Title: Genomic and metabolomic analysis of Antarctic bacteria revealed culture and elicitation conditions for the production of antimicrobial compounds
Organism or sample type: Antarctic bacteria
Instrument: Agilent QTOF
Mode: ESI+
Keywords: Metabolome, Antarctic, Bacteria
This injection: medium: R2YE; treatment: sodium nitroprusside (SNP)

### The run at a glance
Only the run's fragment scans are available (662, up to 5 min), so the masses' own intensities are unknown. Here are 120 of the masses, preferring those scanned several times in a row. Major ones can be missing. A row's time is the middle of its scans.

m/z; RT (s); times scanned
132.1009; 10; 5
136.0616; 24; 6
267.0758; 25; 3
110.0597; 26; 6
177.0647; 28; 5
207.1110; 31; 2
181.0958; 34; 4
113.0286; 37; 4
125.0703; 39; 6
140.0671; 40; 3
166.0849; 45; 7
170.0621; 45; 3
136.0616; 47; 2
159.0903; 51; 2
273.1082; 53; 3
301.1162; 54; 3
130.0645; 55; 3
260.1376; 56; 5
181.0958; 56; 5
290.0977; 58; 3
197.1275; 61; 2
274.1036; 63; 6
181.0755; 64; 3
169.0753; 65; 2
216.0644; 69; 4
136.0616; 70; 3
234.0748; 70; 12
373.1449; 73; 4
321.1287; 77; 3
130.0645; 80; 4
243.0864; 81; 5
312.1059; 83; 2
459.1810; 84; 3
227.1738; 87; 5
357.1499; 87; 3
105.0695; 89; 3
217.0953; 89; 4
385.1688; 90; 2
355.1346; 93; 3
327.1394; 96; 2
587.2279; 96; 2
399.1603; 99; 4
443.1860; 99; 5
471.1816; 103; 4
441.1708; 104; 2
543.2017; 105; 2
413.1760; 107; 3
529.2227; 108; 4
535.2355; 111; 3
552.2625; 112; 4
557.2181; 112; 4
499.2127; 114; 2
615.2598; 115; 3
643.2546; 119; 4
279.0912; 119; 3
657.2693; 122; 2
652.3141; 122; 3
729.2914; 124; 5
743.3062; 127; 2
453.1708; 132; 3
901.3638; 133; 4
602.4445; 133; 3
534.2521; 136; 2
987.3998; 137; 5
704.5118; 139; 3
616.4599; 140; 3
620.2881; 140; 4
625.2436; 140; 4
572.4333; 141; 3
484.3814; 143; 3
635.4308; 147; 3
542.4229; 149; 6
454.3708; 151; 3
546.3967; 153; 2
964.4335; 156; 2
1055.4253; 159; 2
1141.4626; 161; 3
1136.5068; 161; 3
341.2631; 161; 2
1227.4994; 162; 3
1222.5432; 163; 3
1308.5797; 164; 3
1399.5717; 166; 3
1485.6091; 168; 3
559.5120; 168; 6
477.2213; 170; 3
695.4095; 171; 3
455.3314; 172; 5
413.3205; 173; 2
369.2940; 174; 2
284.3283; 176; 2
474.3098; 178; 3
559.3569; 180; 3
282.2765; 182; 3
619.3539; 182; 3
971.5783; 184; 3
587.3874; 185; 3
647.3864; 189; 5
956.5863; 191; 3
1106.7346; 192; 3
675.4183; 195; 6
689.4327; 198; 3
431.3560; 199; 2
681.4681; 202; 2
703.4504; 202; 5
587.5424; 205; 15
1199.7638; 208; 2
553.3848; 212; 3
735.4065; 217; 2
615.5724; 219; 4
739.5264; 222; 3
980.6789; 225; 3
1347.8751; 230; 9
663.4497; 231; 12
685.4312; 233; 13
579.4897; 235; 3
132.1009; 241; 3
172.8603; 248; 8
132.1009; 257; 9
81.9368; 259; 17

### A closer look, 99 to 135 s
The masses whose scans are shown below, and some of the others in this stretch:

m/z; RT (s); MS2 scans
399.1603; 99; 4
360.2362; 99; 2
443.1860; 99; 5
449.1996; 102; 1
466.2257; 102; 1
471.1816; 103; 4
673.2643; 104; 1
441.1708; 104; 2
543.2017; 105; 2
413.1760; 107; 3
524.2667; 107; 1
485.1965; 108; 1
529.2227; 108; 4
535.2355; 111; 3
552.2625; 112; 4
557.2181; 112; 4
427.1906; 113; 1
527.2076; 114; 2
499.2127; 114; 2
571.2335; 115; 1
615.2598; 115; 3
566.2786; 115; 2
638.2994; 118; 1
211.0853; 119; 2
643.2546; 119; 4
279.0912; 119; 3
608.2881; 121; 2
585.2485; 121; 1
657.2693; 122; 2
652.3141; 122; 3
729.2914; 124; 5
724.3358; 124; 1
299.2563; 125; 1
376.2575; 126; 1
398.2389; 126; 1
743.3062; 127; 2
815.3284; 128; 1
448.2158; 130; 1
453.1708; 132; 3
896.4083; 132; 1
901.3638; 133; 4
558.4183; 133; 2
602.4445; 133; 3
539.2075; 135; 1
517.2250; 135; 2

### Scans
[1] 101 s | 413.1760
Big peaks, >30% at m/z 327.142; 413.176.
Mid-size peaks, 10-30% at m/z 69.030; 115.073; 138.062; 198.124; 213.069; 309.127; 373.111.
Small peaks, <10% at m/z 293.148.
C18H30NaO9+; most likely C18H30O9 as [M+Na]+. No structure assigned. Likely class: Carboxylic acids and derivatives. This scan alone may not settle the call.
Candidates for C18H30O9 [M+Na]+, with the chance of each:
- CCOC(=O)CC(C)OC(=O)CC(C)OC(=O)CC(C)OC(=O)CC(C)O (in silico): 13%
- not listed: 87%

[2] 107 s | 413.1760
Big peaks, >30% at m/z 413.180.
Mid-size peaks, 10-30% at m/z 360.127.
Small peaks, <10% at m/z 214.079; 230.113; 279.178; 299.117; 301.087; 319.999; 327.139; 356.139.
C18H30NaO9+; most likely C18H30O9 as [M+Na]+. No structure assigned. This scan alone may not settle the call.
Candidates for C18H30O9 [M+Na]+, with the chance of each:
- CCOC(=O)CC(C)OC(=O)CC(C)OC(=O)CC(C)OC(=O)CC(C)O (in silico): 13%
- not listed: 87%

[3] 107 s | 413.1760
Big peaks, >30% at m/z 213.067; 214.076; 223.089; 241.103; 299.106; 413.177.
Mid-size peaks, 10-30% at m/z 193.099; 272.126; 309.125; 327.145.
C18H30NaO9+; most likely C18H30O9 as [M+Na]+. No structure assigned. This scan alone may not settle the call.
Candidates for C18H30O9 [M+Na]+, with the chance of each:
- CCOC(=O)CC(C)OC(=O)CC(C)OC(=O)CC(C)OC(=O)CC(C)O (in silico): 13%
- not listed: 87%

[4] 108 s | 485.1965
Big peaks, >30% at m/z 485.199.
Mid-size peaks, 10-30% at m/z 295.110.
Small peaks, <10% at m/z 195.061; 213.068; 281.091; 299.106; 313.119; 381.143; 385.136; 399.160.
Ion formula C21H34NaO11+; adduct and structure open. This scan alone may not settle the call.

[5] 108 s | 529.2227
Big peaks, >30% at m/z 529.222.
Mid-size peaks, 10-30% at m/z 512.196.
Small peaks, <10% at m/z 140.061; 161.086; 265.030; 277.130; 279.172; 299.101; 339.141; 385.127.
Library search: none. Tentative formulas, best first: C30H33N4O3S+, score 0.10. Losses from the precursor: NH3 to 512.196.

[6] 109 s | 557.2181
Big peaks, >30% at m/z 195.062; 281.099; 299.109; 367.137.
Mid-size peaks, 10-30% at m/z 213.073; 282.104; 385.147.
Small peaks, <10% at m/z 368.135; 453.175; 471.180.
[M+Na]+ of C24H38O13, probably CC(O)CC(=O)OC(C)CC(=O)OC(C)CC(=O)OC(C)CC(=O)OC(C)CC(=O)OC(C)CC(=O)O. Likely class: Carboxylic acids and derivatives.
Candidates for C24H38O13 [M+Na]+, with the chance of each:
- CC(O)CC(=O)OC(C)CC(=O)OC(C)CC(=O)OC(C)CC(=O)OC(C)CC(=O)OC(C)CC(=O)O: 78%
- not listed: 22%

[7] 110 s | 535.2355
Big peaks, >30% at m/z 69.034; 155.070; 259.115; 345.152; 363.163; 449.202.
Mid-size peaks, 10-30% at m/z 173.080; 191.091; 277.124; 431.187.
Elutes with scan 6, and together they fit one molecule, C24H38O13, as [M+Na]+ there and [M+H]+ here. [M+H]+ of C24H38O13; best candidate, uncertain: CC(O)CC(=O)OC(C)CC(=O)OC(C)CC(=O)OC(C)CC(=O)OC(C)CC(=O)OC(C)CC(=O)O. Likely class: Carboxylic acids and derivatives.
Candidates for C24H38O13 [M+H]+, with the chance of each:
- CC(O)CC(=O)OC(C)CC(=O)OC(C)CC(=O)OC(C)CC(=O)OC(C)CC(=O)OC(C)CC(=O)O: 62%
- not listed: 38%

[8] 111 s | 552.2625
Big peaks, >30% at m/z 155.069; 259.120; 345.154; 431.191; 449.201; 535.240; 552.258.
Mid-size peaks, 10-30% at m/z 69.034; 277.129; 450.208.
Appears at about the same time as scan 6, and together they fit one molecule, C24H38O13, as [M+Na]+ there and [M+NH4]+ here. That would make the ion C24H42NO13+.

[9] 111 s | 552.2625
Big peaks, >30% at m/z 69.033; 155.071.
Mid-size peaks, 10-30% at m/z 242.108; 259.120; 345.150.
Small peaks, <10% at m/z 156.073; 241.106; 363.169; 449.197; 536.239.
Comes out with scan 6, and together they fit one molecule, C24H38O13, as [M+Na]+ there and [M+NH4]+ here. The ion is then C24H42NO13+.

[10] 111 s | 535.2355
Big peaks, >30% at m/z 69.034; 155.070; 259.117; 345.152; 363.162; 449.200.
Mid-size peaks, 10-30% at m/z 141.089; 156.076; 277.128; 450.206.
Elutes with scan 6, and the two masses fit one molecule, C24H38O13, as [M+Na]+ there and [M+H]+ here. That would make the ion C24H39O13+.

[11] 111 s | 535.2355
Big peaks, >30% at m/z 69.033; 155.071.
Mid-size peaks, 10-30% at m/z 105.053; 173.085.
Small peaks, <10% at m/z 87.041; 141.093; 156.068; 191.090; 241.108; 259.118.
Appears at about the same time as scan 6, and the two masses fit one molecule, C24H38O13, as [M+Na]+ there and [M+H]+ here. [M+H]+ of C24H38O13; best candidate, uncertain: CC(O)CC(=O)OC(C)CC(=O)OC(C)CC(=O)OC(C)CC(=O)OC(C)CC(=O)OC(C)CC(=O)O.
Candidates for C24H38O13 [M+H]+, with the chance of each:
- CC(O)CC(=O)OC(C)CC(=O)OC(C)CC(=O)OC(C)CC(=O)OC(C)CC(=O)OC(C)CC(=O)O: 70%
- not listed: 30%

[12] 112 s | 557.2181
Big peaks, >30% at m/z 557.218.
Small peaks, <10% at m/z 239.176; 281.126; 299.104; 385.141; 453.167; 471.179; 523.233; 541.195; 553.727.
Ion formula C24H38NaO13+; adduct and structure open. This scan alone may not settle the call.

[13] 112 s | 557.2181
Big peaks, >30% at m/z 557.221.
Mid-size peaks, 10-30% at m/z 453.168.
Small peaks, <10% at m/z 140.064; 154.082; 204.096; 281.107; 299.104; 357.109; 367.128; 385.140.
Ion formula C24H38NaO13+; adduct and structure open. This scan alone may not settle the call.

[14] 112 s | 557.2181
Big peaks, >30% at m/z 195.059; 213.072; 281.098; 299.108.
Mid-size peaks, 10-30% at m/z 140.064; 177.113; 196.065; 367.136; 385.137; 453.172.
Ion formula C24H38NaO13+; adduct and structure open.

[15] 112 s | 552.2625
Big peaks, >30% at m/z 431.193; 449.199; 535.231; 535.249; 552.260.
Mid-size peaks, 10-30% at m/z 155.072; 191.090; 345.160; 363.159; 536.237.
Comes out with scan 6, and together they fit one molecule, C24H38O13, as [M+Na]+ there and [M+NH4]+ here. So this ion is probably C24H42NO13+.

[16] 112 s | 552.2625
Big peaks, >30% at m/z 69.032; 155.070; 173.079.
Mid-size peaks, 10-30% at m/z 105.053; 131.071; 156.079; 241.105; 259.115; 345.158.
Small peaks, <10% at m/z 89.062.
Comes out with scan 6, and the two masses fit one molecule, C24H38O13, as [M+Na]+ there and [M+NH4]+ here. [M+NH4]+ of C24H38O13; best candidate, uncertain: CC(O)CC(=O)OC(C)CC(=O)OC(C)CC(=O)OC(C)CC(=O)OC(C)CC(=O)OC(C)CC(=O)O. This scan alone may not settle the call.
Candidates for C24H38O13 [M+NH4]+, with the chance of each:
- CC(O)CC(=O)OC(C)CC(=O)OC(C)CC(=O)OC(C)CC(=O)OC(C)CC(=O)OC(C)CC(=O)O: 70%
- not listed: 30%

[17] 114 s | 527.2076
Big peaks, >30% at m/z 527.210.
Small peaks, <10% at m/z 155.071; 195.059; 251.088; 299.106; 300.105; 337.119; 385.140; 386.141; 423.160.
C23H36NaO12+; most likely C23H36O12 as [M+Na]+. No structure assigned. Another ion of the same compound would help confirm this.

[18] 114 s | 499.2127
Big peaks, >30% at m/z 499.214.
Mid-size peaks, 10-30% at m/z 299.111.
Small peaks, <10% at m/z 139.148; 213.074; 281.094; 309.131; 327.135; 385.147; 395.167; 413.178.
C22H36NaO11+; most likely C22H36O11 as [M+Na]+. No structure assigned. Likely class: Carboxylic acids and derivatives. This scan alone may not settle the call.
Candidates for C22H36O11 [M+Na]+, with the chance of each:
- CCOC(=O)CC(C)OC(=O)CC(C)OC(=O)CC(C)OC(=O)CC(C)OC(=O)CC(C)O (in silico): 18%
- not listed: 82%

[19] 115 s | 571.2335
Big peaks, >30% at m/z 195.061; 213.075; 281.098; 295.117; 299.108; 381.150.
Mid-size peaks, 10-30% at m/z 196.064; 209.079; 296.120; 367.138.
C25H40NaO13+; most likely C25H40O13 as [M+Na]+. No structure assigned. Likely class: Carboxylic acids and derivatives. This scan alone may not settle the call.
Candidates for C25H40O13 [M+Na]+, with the chance of each:
- COC(=O)CC(C)OC(=O)CC(C)OC(=O)CC(C)OC(=O)CC(C)OC(=O)CC(C)OC(=O)CC(C)O (in silico): 16%
- CCC(O)C(=O)OC(CC)C(=O)OC(CC)C(=O)OC(CC)C(=O)OC(CC)C(=O)OC(CC)C(=O)OC: 3%
- not listed: 81%

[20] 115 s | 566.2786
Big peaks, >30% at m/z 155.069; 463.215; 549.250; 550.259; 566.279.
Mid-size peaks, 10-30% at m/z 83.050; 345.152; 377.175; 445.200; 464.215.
Elutes with scan 19, and the two masses fit one molecule, C25H40O13, as [M+Na]+ there and [M+NH4]+ here. So this ion is probably C25H44NO13+.
Candidates for C25H40O13 [M+NH4]+, with the chance of each:
- COC(=O)CC(C)OC(=O)CC(C)OC(=O)CC(C)OC(=O)CC(C)OC(=O)CC(C)OC(=O)CC(C)O (in silico): 18%
- not listed: 82%

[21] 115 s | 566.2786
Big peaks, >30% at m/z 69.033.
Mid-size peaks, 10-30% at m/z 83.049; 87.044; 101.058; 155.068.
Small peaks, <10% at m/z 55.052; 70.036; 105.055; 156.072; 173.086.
Appears at about the same time as scan 19, and the two masses fit one molecule, C25H40O13, as [M+Na]+ there and [M+NH4]+ here. The ion is then C25H44NO13+.
Candidates for C25H40O13 [M+NH4]+, with the chance of each:
- COC(=O)CC(C)OC(=O)CC(C)OC(=O)CC(C)OC(=O)CC(C)OC(=O)CC(C)OC(=O)CC(C)O (in silico): 20%
- not listed: 80%

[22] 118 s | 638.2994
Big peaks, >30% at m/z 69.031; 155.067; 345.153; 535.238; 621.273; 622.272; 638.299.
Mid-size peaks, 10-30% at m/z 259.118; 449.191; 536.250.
Ion formula C28H48NO15+; adduct and structure open.

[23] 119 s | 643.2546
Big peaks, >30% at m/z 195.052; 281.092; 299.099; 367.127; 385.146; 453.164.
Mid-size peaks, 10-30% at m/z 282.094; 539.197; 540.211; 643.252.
Ion formula C28H44NaO15+; adduct and structure open. This scan alone may not settle the call.

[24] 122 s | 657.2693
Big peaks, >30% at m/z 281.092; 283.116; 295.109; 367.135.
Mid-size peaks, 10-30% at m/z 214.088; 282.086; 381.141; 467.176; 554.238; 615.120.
C29H46NaO15+; most likely C29H46O15 as [M+Na]+. No structure assigned. Likely class: Carboxylic acids and derivatives. Another ion of the same compound would help confirm this.

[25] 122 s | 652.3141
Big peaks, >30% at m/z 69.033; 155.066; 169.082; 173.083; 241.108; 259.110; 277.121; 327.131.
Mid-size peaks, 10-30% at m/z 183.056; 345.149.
Elutes with scan 24, and together they fit one molecule, C29H46O15, as [M+Na]+ there and [M+NH4]+ here. The ion is then C29H50NO15+.

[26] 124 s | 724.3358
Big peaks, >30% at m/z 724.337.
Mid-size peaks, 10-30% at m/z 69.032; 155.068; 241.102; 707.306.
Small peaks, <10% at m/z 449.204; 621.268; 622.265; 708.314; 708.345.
Ion formula C32H54NO17+; adduct and structure open. Likely class: Carboxylic acids and derivatives. This scan alone may not settle the call.

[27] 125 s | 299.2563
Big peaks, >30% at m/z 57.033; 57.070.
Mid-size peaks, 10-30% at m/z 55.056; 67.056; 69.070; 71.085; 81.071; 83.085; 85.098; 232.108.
Likely the lipid MG 15:0 (C18H36O4, [M+H-H2O]+).

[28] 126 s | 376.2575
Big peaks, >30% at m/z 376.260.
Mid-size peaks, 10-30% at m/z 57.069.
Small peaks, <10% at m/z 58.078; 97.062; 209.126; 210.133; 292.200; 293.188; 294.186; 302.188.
C21H34N3O3+; most likely C21H33N3O3 as [M+H]+. No structure assigned.
Candidates for C21H33N3O3 [M+H]+, with the chance of each:
- CC(C)(C)C(=O)Nc1cc(NC(=O)C(C)(C)C)cc(NC(=O)C(C)(C)C)c1: 53%
- CC(C)(C)C(=O)Nc1cccc(NC(=O)C(C)(C)C)c1NC(=O)C(C)(C)C: 5%
- N-[3,5-bis(2-methylbutanoylamino)phenyl]-2-methylbutanamide, CCC(C)C(=O)Nc1cc(NC(=O)C(C)CC)cc(NC(=O)C(C)CC)c1: 4%
- not listed: 38%

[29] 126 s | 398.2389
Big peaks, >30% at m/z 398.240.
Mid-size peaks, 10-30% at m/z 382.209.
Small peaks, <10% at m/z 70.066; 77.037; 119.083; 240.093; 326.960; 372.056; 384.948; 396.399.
Comes out with scan 28, and the two masses fit one molecule, C21H33N3O3, as [M+H]+ there and [M+Na]+ here. [M+Na]+ of C21H33N3O3; a weak lead is CC(C)(C)C(=O)Nc1cc(NC(=O)C(C)(C)C)cc(NC(=O)C(C)(C)C)c1 or something close to it. Likely class: Benzene and substituted derivatives. Another ion of the same compound would help confirm this.

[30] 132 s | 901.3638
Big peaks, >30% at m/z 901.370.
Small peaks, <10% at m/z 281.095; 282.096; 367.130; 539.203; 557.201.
[M+Na]+ of C40H62O21, probably CC(O)CC(=O)OC(C)CC(=O)OC(C)CC(=O)OC(C)CC(=O)OC(C)CC(=O)OC(C)CC(=O)OC(C)CC(=O)OC(C)CC(=O)OC(C)CC(=O)OC(C)CC(=O)O. Likely class: Carboxylic acids and derivatives. This scan alone may not settle the call.
Candidates for C40H62O21 [M+Na]+, with the chance of each:
- CC(O)CC(=O)OC(C)CC(=O)OC(C)CC(=O)OC(C)CC(=O)OC(C)CC(=O)OC(C)CC(=O)OC(C)CC(=O)OC(C)CC(=O)OC(C)CC(=O)OC(C)CC(=O)O: 71%
- not listed: 29%

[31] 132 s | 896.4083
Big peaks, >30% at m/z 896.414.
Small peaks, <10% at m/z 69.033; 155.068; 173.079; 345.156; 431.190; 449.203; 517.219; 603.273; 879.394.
Elutes with scan 30, and the two masses fit one molecule, C40H62O21, as [M+Na]+ there and [M+NH4]+ here. So this ion is probably C40H66NO21+.

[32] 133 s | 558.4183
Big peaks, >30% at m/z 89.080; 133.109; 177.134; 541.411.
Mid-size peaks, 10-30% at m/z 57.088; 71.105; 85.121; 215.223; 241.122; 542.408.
Ion formula C27H60NO10+; adduct and structure open. This scan alone may not settle the call.

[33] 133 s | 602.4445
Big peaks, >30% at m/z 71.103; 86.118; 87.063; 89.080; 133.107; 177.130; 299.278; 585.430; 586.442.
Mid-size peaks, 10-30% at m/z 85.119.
Ion formula probably C29H64NO11+. This scan alone may not settle the call. Much of the strong signal is not assigned to this ion.

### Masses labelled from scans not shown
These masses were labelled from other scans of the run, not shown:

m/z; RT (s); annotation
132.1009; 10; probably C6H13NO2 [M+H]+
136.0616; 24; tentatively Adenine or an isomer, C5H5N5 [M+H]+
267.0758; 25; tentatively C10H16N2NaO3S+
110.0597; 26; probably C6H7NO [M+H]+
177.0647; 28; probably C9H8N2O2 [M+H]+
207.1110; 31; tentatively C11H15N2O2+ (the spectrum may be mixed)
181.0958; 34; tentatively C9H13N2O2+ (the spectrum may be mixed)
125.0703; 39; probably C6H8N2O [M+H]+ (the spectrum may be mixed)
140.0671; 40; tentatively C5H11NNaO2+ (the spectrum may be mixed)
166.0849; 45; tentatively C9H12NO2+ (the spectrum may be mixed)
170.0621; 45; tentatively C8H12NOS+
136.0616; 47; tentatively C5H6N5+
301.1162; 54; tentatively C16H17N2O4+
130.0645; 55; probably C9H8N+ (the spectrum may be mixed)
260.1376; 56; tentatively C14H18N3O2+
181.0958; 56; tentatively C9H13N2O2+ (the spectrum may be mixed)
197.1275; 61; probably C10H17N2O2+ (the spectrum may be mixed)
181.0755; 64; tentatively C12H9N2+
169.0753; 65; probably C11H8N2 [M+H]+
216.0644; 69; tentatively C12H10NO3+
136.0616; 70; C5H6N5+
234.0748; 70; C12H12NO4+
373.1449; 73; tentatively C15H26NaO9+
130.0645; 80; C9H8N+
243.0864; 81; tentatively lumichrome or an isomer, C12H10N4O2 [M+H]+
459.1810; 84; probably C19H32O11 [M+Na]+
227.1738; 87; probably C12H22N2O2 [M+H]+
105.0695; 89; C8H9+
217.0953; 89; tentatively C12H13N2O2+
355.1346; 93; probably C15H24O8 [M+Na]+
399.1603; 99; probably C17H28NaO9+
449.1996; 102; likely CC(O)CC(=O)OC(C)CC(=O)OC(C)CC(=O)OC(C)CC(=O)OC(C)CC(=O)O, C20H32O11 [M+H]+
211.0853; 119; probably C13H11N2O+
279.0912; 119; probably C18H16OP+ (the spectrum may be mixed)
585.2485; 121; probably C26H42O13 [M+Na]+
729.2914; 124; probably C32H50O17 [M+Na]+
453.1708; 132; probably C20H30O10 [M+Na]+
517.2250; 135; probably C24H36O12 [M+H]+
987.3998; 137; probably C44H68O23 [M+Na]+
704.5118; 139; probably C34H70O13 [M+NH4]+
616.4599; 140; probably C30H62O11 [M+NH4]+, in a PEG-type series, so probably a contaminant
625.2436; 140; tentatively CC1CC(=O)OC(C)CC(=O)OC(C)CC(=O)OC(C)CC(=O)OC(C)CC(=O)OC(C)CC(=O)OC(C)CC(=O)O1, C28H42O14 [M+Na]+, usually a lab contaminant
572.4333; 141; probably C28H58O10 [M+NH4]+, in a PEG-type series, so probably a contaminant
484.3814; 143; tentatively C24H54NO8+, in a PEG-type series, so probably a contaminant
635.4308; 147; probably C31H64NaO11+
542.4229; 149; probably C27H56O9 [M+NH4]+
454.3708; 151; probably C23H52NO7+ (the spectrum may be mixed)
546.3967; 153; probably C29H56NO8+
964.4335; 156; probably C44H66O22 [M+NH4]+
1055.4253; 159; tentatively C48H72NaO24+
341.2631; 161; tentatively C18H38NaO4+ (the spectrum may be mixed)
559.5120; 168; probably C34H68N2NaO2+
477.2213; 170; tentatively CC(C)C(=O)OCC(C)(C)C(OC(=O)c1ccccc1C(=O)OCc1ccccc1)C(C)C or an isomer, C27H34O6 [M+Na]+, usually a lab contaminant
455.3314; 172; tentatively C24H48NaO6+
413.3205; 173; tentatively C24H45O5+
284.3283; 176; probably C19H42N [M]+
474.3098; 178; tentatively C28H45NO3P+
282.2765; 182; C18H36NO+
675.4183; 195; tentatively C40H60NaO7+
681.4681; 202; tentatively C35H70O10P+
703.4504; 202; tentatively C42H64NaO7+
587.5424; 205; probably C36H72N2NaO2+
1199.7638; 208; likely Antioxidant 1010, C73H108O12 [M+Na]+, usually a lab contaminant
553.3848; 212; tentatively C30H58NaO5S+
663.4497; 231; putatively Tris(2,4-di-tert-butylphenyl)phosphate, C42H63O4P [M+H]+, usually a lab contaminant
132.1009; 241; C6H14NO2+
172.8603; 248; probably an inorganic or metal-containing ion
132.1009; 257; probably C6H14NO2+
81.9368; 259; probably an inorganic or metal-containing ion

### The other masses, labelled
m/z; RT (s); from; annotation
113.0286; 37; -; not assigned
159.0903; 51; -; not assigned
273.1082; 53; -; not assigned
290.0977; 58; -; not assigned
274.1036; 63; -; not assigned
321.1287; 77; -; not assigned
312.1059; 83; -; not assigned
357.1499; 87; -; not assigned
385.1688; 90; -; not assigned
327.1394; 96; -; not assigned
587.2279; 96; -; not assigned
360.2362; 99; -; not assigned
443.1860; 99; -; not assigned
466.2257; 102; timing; probably [M+NH4]+ of the molecule that gives 449.1996 (C20H32O11)
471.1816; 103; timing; probably [M+Na]+ of the molecule that gives 449.1996 (C20H32O11)
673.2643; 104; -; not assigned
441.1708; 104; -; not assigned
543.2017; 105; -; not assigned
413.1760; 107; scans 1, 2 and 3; probably C18H30O9 [M+Na]+
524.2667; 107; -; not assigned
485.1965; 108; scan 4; probably C21H34NaO11+
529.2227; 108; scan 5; not assigned
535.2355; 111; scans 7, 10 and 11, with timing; probably [M+H]+ of the molecule that gives 557.2181 (C24H38O13), usually a lab contaminant
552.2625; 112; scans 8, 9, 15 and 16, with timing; probably [M+NH4]+ of the molecule that gives 557.2181 (C24H38O13), usually a lab contaminant
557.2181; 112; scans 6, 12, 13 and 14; likely CC(O)CC(=O)OC(C)CC(=O)OC(C)CC(=O)OC(C)CC(=O)OC(C)CC(=O)OC(C)CC(=O)O, C24H38O13 [M+Na]+, usually a lab contaminant
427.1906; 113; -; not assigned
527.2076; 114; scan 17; probably C23H36O12 [M+Na]+
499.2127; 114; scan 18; probably C22H36O11 [M+Na]+
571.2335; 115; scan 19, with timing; probably [M+Na]+ of the molecule that gives 566.2786 (C25H40O13)
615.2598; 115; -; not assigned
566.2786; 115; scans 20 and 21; probably C25H40O13 [M+NH4]+
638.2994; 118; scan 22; C28H48NO15+
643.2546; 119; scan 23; probably C28H44NaO15+
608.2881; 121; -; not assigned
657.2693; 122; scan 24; probably C29H46O15 [M+Na]+
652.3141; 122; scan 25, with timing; probably [M+NH4]+ of the molecule that gives 657.2693 (C29H46O15)
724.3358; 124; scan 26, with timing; probably [M+NH4]+ of the molecule that gives 729.2914 (C32H50O17)
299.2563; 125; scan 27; likely MG 15:0, C18H36O4 [M+H-H2O]+
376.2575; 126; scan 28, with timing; probably [M+H]+ of the molecule that gives 398.2389 (C21H33N3O3), usually a lab contaminant
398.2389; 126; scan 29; tentatively CC(C)(C)C(=O)Nc1cc(NC(=O)C(C)(C)C)cc(NC(=O)C(C)(C)C)c1 or an isomer, C21H33N3O3 [M+Na]+, usually a lab contaminant
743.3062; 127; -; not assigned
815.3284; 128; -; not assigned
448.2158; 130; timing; probably [M+NH4]+ of the molecule that gives 453.1708 (C20H30O10)
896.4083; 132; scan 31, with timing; probably [M+NH4]+ of the molecule that gives 901.3638 (C40H62O21)
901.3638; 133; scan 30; likely CC(O)CC(=O)OC(C)CC(=O)OC(C)CC(=O)OC(C)CC(=O)OC(C)CC(=O)OC(C)CC(=O)OC(C)CC(=O)OC(C)CC(=O)OC(C)CC(=O)OC(C)CC(=O)O, C40H62O21 [M+Na]+
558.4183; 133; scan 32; probably C27H60NO10+
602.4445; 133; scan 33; tentatively C29H64NO11+ (the spectrum may be mixed)
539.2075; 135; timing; probably [M+Na]+ of the molecule that gives 517.2250 (C24H36O12)
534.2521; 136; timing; probably [M+NH4]+ of the molecule that gives 517.2250 (C24H36O12)
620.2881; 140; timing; probably [M+NH4]+ of the molecule that gives 625.2436 (C28H42O14), usually a lab contaminant
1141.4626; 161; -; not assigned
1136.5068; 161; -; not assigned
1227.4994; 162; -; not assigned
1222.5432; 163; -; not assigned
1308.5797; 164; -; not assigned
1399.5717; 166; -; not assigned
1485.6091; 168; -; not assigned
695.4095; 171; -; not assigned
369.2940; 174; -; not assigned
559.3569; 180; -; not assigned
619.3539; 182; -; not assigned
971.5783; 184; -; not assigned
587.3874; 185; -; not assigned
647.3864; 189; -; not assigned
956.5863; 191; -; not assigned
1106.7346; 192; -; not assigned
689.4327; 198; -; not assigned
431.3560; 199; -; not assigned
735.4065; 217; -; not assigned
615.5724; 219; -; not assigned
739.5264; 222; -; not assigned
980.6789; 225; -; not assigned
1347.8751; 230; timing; probably [2M+Na]+ of the molecule that gives 663.4497 (putatively Tris(2,4-di-tert-butylphenyl)phosphate), usually a lab contaminant
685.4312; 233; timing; probably [M+Na]+ of the molecule that gives 663.4497 (putatively Tris(2,4-di-tert-butylphenyl)phosphate), usually a lab contaminant
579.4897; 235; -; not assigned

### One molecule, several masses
- At 102 s, 3 masses probably come from one molecule, likely CC(O)CC(=O)OC(C)CC(=O)OC(C)CC(=O)OC(C)CC(=O)OC(C)CC(=O)O (C20H32O11): 449.1996 [M+H]+, 471.1816 [M+Na]+ and 466.2257 [M+NH4]+.
- At 112 s, 3 masses probably come from one molecule, likely CC(O)CC(=O)OC(C)CC(=O)OC(C)CC(=O)OC(C)CC(=O)OC(C)CC(=O)OC(C)CC(=O)O (C24H38O13), usually a lab contaminant: 557.2181 [M+Na]+, 535.2355 [M+H]+ and 552.2625 [M+NH4]+.
- At 115 s, 2 masses probably come from one molecule, C25H40O13: 566.2786 [M+NH4]+ and 571.2335 [M+Na]+.
- At 122 s, 2 masses probably come from one molecule, C29H46O15: 657.2693 [M+Na]+ and 652.3141 [M+NH4]+.
- At 124 s, 2 masses probably come from one molecule, C32H50O17: 729.2914 [M+Na]+ and 724.3358 [M+NH4]+.
- At 126 s, 2 masses probably come from one molecule, tentatively CC(C)(C)C(=O)Nc1cc(NC(=O)C(C)(C)C)cc(NC(=O)C(C)(C)C)c1 or an isomer (C21H33N3O3), usually a lab contaminant: 398.2389 [M+Na]+ and 376.2575 [M+H]+.
- At 132 s, 2 masses probably come from one molecule, C20H30O10: 453.1708 [M+Na]+ and 448.2158 [M+NH4]+.
- At 133 s, 2 masses probably come from one molecule, likely CC(O)CC(=O)OC(C)CC(=O)OC(C)CC(=O)OC(C)CC(=O)OC(C)CC(=O)OC(C)CC(=O)OC(C)CC(=O)OC(C)CC(=O)OC(C)CC(=O)OC(C)CC(=O)O (C40H62O21): 901.3638 [M+Na]+ and 896.4083 [M+NH4]+.
- At 135 s, 3 masses probably come from one molecule, C24H36O12: 517.2250 [M+H]+, 539.2075 [M+Na]+ and 534.2521 [M+NH4]+.
- At 140 s, 2 masses probably come from one molecule, tentatively CC1CC(=O)OC(C)CC(=O)OC(C)CC(=O)OC(C)CC(=O)OC(C)CC(=O)OC(C)CC(=O)OC(C)CC(=O)O1 (C28H42O14), usually a lab contaminant: 625.2436 [M+Na]+ and 620.2881 [M+NH4]+.
- At 231 s, 3 masses probably come from one molecule, putatively Tris(2,4-di-tert-butylphenyl)phosphate (C42H63O4P), usually a lab contaminant: 663.4497 [M+H]+, 685.4312 [M+Na]+ and 1347.8751 [2M+Na]+.